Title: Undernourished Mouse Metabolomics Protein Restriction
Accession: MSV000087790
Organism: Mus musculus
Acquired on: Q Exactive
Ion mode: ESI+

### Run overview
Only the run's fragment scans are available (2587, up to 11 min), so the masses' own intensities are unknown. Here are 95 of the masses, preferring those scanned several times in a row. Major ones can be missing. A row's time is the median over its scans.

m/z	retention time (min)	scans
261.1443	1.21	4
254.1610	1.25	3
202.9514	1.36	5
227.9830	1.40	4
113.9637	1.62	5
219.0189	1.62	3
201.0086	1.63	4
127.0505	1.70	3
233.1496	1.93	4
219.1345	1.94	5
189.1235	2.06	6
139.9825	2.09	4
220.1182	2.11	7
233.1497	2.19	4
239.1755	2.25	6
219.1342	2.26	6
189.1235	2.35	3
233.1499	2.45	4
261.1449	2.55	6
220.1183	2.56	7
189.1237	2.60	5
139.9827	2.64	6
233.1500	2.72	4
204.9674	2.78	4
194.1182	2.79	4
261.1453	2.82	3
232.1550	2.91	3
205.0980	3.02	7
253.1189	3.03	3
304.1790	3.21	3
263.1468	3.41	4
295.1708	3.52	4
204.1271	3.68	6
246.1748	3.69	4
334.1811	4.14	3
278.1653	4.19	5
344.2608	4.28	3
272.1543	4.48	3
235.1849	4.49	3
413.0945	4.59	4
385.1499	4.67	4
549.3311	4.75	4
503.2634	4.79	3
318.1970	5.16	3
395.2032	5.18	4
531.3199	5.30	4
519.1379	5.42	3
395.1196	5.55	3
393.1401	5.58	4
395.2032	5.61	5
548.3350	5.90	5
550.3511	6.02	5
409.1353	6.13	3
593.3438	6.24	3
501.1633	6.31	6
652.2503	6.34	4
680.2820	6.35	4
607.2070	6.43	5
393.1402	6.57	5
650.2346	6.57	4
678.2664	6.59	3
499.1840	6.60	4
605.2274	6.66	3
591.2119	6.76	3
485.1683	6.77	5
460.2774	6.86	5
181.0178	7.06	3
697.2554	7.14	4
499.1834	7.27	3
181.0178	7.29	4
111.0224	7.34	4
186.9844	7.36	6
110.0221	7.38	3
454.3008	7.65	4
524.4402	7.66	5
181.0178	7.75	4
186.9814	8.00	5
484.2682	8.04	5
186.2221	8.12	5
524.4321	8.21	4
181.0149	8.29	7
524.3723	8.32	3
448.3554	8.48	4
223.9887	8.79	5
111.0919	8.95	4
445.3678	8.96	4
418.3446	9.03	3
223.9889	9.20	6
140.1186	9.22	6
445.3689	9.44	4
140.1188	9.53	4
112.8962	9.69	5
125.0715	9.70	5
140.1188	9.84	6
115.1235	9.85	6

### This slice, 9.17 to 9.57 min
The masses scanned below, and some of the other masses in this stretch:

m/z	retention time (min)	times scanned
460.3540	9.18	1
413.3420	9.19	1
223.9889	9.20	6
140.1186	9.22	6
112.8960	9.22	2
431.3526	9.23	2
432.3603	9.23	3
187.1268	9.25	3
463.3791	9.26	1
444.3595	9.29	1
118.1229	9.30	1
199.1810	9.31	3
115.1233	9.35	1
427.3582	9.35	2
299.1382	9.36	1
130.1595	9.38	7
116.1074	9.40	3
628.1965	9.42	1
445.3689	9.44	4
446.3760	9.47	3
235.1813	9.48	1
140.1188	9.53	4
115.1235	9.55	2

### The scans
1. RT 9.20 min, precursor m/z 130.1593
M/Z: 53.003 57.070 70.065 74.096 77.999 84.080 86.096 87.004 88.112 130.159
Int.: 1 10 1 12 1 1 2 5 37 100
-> Ion formula C8H20N+; adduct and structure open.
Peak assignments: 57.070 C4H9+ loss of C4H11N; 74.096 C4H12N+ loss of C4H8; 86.096 C5H12N+ loss of C3H8; 88.112 C5H14N+ loss of C3H6; 130.159 C8H20N+ (precursor)

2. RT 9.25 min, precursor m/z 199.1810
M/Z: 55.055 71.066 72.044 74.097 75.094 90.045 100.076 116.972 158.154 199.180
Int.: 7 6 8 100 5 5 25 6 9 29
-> Likely formula C11H22N2O ([M+H]+, ion C11H23N2O+).
Ranked candidates for C11H22N2O [M+H]+: 3-cyclohexyl-1,1-diethylurea, CCN(CC)C(=O)NC1CCCCC1 0.20; something else 0.80
Peak assignments: 55.055 C4H7+ loss of C7H16N2O; 72.044 C3H6NO+ loss of C8H17N; 74.097 C4H12N+ loss of C7H11NO; 100.076 C5H10NO+ loss of C6H13N; 158.154 C9H20NO+ loss of C2H3N; 199.180 C11H23N2O+ (precursor)

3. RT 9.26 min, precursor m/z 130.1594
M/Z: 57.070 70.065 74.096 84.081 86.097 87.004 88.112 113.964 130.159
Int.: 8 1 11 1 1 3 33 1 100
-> Ion formula C8H20N+; adduct and structure open.
Peak assignments: 57.070 C4H9+ loss of C4H11N; 74.096 C4H12N+ loss of C4H8; 88.112 C5H14N+ loss of C3H6; 130.159 C8H20N+ (precursor)

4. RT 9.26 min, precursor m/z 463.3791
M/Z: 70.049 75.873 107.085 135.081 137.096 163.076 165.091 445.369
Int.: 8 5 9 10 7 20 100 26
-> Likely formula C29H50O4 ([M+H]+, ion C29H51O4+).
Ranked candidates for C29H50O4 [M+H]+: CC1=C(C)C(=O)C(CCC(C)(O)CCCC(C)CCCC(C)CCCC(C)CO)=C(C)C1=O 0.31; CC1=C(C)C(=O)C(CCC(C)(O)CCCC(C)CCCC(C)CCCC(C)(C)O)=C(C)C1=O 0.05; CC1=C(CCC(C)(O)CCCC(C)CCCC(C)CCCC(C)C)C(=O)C2(C)OC2(C)C1=O 0.04; Cc1c(C)c2c(c(C)c1O)CCC(C)(CCCC(C)CC(O)CC(C)CCCC(C)(C)O)O2 0.03; something else 0.57
Peak assignments: 107.085 C8H11+; 135.081 C9H11O+; 137.096 C9H13O+; 163.076 C10H11O2+; 165.091 C10H13O2+; 445.369 C29H49O3+ loss of H2O

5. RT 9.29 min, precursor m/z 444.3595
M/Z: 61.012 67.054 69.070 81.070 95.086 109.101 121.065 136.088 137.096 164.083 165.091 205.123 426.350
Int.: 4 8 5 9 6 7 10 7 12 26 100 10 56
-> Level 4: C27H45N3O2 | [M+H]+.
Peak assignments: 67.054 C5H7+; 69.070 C5H9+; 81.070 C6H9+; 95.086 C7H11+; 109.101 C8H13+; 121.065 C8H9O+; 136.088 C7H10N3+; 137.096 C9H13O+; 165.091 C10H13O2+; 205.123 C13H17O2+; 426.350 C27H44N3O+ loss of H2O

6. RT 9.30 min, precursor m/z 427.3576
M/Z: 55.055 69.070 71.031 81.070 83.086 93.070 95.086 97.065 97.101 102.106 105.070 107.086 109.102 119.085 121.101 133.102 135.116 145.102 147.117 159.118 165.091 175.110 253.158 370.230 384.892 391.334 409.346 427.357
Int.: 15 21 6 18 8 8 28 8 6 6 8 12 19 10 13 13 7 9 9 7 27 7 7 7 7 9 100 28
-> Ion formula C29H47O2+; adduct and structure open.
Peak assignments: 55.055 C4H7+; 69.070 C5H9+; 81.070 C6H9+; 83.086 C6H11+; 93.070 C7H9+; 95.086 C7H11+; 97.065 C6H9O+; 97.101 C7H13+; 105.070 C8H9+; 107.086 C8H11+; 109.102 C8H13+; 119.085 C9H11+; 121.101 C9H13+; 133.102 C10H13+; 135.116 C10H15+; 145.102 C11H13+; 147.117 C11H15+; 159.118 C12H15+; 165.091 C10H13O2+; 175.110 C12H15O+; 391.334 C29H43+ loss of 2 H2O; 409.346 C29H45O+ loss of H2O; 427.357 C29H47O2+ (precursor)

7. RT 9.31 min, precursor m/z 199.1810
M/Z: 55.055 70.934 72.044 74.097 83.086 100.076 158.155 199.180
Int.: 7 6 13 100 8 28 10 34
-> Likely formula C11H22N2O ([M+H]+, ion C11H23N2O+).
Ranked candidates for C11H22N2O [M+H]+: 3-cyclohexyl-1,1-diethylurea, CCN(CC)C(=O)NC1CCCCC1 0.20; something else 0.80
Peak assignments: 55.055 C4H7+ loss of C7H16N2O; 72.044 C3H6NO+ loss of C8H17N; 74.097 C4H12N+ loss of C7H11NO; 83.086 C6H11+ loss of C5H12N2O; 100.076 C5H10NO+ loss of C6H13N; 158.155 C9H20NO+ loss of C2H3N; 199.180 C11H23N2O+ (precursor)

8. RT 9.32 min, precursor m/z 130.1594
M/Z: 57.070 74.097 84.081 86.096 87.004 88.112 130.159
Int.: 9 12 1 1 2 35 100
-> Ion formula C8H20N+; adduct and structure open. Likely class: Organonitrogen compounds.
Peak assignments: 57.070 C4H9+ loss of C4H11N; 74.097 C4H12N+ loss of C4H8; 88.112 C5H14N+ loss of C3H6; 130.159 C8H20N+ (precursor)

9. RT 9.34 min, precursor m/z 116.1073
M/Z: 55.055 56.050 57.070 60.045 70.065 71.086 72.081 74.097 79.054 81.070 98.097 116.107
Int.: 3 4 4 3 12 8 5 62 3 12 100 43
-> Ion formula C6H14NO+; adduct and structure open.
Peak assignments: 56.050 C3H6N+ loss of C3H8O; 70.065 C4H8N+ loss of C2H6O; 71.086 C5H11+ loss of CH3NO; 72.081 C4H10N+ loss of C2H4O; 74.097 C4H12N+ loss of C2H2O; 81.070 C6H9+ loss of H2O + NH3; 98.097 C6H12N+ loss of H2O; 116.107 C6H14NO+ (precursor)

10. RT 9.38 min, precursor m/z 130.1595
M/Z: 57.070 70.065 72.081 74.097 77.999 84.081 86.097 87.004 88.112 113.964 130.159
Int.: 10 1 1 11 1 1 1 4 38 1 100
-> Ion formula C8H20N+; adduct and structure open.
Peak assignments: 57.070 C4H9+ loss of C4H11N; 74.097 C4H12N+ loss of C4H8; 88.112 C5H14N+ loss of C3H6; 130.159 C8H20N+ (precursor)

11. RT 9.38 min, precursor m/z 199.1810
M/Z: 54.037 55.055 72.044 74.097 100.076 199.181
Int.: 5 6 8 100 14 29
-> Likely formula C11H22N2O ([M+H]+, ion C11H23N2O+).
Ranked candidates for C11H22N2O [M+H]+: 3-cyclohexyl-1,1-diethylurea, CCN(CC)C(=O)NC1CCCCC1 0.20; something else 0.80
Peak assignments: 55.055 C4H7+ loss of C7H16N2O; 72.044 C3H6NO+ loss of C8H17N; 74.097 C4H12N+ loss of C7H11NO; 100.076 C5H10NO+ loss of C6H13N; 199.181 C11H23N2O+ (precursor)

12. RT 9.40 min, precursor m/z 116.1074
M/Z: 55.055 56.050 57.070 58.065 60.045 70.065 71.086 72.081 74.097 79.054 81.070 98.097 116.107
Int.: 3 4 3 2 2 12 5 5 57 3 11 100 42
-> Ion formula C6H14NO+; adduct and structure open.
Peak assignments: 70.065 C4H8N+ loss of C2H6O; 71.086 C5H11+ loss of CH3NO; 72.081 C4H10N+ loss of C2H4O; 74.097 C4H12N+ loss of C2H2O; 81.070 C6H9+ loss of H2O + NH3; 98.097 C6H12N+ loss of H2O; 116.107 C6H14NO+ (precursor)

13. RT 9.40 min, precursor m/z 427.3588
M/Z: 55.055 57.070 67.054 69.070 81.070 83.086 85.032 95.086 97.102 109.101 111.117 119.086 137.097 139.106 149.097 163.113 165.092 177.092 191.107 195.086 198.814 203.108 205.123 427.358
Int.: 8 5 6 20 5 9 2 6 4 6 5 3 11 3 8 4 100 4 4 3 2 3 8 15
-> Ion formula C29H47O2+; adduct and structure open.
Peak assignments: 55.055 C4H7+; 57.070 C4H9+; 67.054 C5H7+; 69.070 C5H9+; 81.070 C6H9+; 83.086 C6H11+; 95.086 C7H11+; 109.101 C8H13+; 111.117 C8H15+; 137.097 C9H13O+; 149.097 C10H13O+; 165.092 C10H13O2+; 177.092 C11H13O2+; 191.107 C12H15O2+; 205.123 C13H17O2+; 427.358 C29H47O2+ (precursor)

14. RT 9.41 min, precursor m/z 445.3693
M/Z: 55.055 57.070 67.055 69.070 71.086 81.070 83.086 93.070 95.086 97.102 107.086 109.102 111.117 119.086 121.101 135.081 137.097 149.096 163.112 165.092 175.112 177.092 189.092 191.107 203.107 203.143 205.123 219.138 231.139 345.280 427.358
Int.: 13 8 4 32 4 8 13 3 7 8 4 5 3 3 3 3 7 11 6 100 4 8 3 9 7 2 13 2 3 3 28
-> Ion formula C29H49O3+; adduct and structure open.
Peak assignments: 55.055 C4H7+; 57.070 C4H9+; 67.055 C5H7+; 69.070 C5H9+; 71.086 C5H11+; 81.070 C6H9+; 83.086 C6H11+; 95.086 C7H11+; 97.102 C7H13+; 109.102 C8H13+; 137.097 C9H13O+; 149.096 C10H13O+; 163.112 C11H15O+; 165.092 C10H13O2+; 177.092 C11H13O2+; 191.107 C12H15O2+; 203.107 C13H15O2+; 205.123 C13H17O2+; 427.358 C29H47O2+ loss of H2O

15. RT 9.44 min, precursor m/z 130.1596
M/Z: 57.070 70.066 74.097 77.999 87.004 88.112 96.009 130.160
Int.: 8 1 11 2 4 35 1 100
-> Ion formula C8H20N+; adduct and structure open.
Peak assignments: 57.070 C4H9+ loss of C4H11N; 74.097 C4H12N+ loss of C4H8; 88.112 C5H14N+ loss of C3H6; 130.160 C8H20N+ (precursor)

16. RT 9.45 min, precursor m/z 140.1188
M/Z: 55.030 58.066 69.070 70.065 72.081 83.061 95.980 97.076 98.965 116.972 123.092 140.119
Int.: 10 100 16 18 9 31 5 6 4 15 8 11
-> Likely formula C7H13N3 ([M+H]+, ion C7H14N3+).
Ranked candidates for C7H13N3 [M+H]+: Triazabicyclodecene, C1CN=C2NCCCN2C1 0.23; something else 0.77
Peak assignments: 55.030 C2H3N2+ loss of C5H11N; 58.066 C3H8N+ loss of C4H6N2; 69.070 C5H9+ loss of C2H5N3; 70.065 C4H8N+ loss of C3H6N2; 72.081 C4H10N+ loss of C3H4N2; 83.061 C4H7N2+ loss of C3H7N; 97.076 C5H9N2+ loss of C2H5N; 123.092 C7H11N2+ loss of NH3; 140.119 C7H14N3+ (precursor)

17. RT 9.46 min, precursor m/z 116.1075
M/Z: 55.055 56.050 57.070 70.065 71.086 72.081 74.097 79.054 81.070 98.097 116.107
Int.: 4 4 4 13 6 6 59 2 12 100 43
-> Ion formula C6H14NO+; adduct and structure open.
Peak assignments: 70.065 C4H8N+ loss of C2H6O; 71.086 C5H11+ loss of CH3NO; 72.081 C4H10N+ loss of C2H4O; 74.097 C4H12N+ loss of C2H2O; 81.070 C6H9+ loss of H2O + NH3; 98.097 C6H12N+ loss of H2O; 116.107 C6H14NO+ (precursor)

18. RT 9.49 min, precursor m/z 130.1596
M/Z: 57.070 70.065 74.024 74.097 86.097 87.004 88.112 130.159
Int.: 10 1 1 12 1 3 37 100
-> Ion formula C8H20N+; adduct and structure open.
Peak assignments: 57.070 C4H9+ loss of C4H11N; 74.097 C4H12N+ loss of C4H8; 88.112 C5H14N+ loss of C3H6; 130.159 C8H20N+ (precursor)

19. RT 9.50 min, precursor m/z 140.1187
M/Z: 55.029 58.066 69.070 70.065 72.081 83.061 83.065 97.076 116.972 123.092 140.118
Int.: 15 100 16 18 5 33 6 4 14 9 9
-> Likely formula C7H13N3 ([M+H]+, ion C7H14N3+).
Ranked candidates for C7H13N3 [M+H]+: Triazabicyclodecene, C1CN=C2NCCCN2C1 0.23; something else 0.77
Peak assignments: 55.029 C2H3N2+ loss of C5H11N; 58.066 C3H8N+ loss of C4H6N2; 69.070 C5H9+ loss of C2H5N3; 70.065 C4H8N+ loss of C3H6N2; 72.081 C4H10N+ loss of C3H4N2; 83.061 C4H7N2+ loss of C3H7N; 97.076 C5H9N2+ loss of C2H5N; 123.092 C7H11N2+ loss of NH3; 140.118 C7H14N3+ (precursor)

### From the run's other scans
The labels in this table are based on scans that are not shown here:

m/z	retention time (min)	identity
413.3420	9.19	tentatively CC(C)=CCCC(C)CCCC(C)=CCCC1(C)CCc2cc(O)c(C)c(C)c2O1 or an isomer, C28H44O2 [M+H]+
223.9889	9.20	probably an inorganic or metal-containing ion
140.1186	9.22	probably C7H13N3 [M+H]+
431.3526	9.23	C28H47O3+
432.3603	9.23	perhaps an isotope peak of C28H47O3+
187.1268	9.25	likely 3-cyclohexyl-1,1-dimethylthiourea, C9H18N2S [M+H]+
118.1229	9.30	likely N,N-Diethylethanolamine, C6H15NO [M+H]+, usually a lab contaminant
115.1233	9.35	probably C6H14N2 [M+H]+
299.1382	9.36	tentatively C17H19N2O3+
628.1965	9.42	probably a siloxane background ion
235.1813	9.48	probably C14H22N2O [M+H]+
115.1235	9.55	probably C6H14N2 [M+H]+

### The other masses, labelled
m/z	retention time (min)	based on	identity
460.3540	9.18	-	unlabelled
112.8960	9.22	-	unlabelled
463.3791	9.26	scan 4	probably C29H50O4 [M+H]+
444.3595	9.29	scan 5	probably C27H45N3O2 [M+H]+
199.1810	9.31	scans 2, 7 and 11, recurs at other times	probably C11H22N2O [M+H]+ (perhaps background, or a peak's tail)
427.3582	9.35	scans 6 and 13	C29H47O2+
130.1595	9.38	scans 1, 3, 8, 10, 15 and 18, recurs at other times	C8H20N+ (perhaps background, or a peak's tail)
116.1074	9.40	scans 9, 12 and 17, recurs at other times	C6H14NO+ (perhaps background, or a peak's tail)
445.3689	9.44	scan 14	C29H49O3+
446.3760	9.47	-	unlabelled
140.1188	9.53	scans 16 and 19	probably C7H13N3 [M+H]+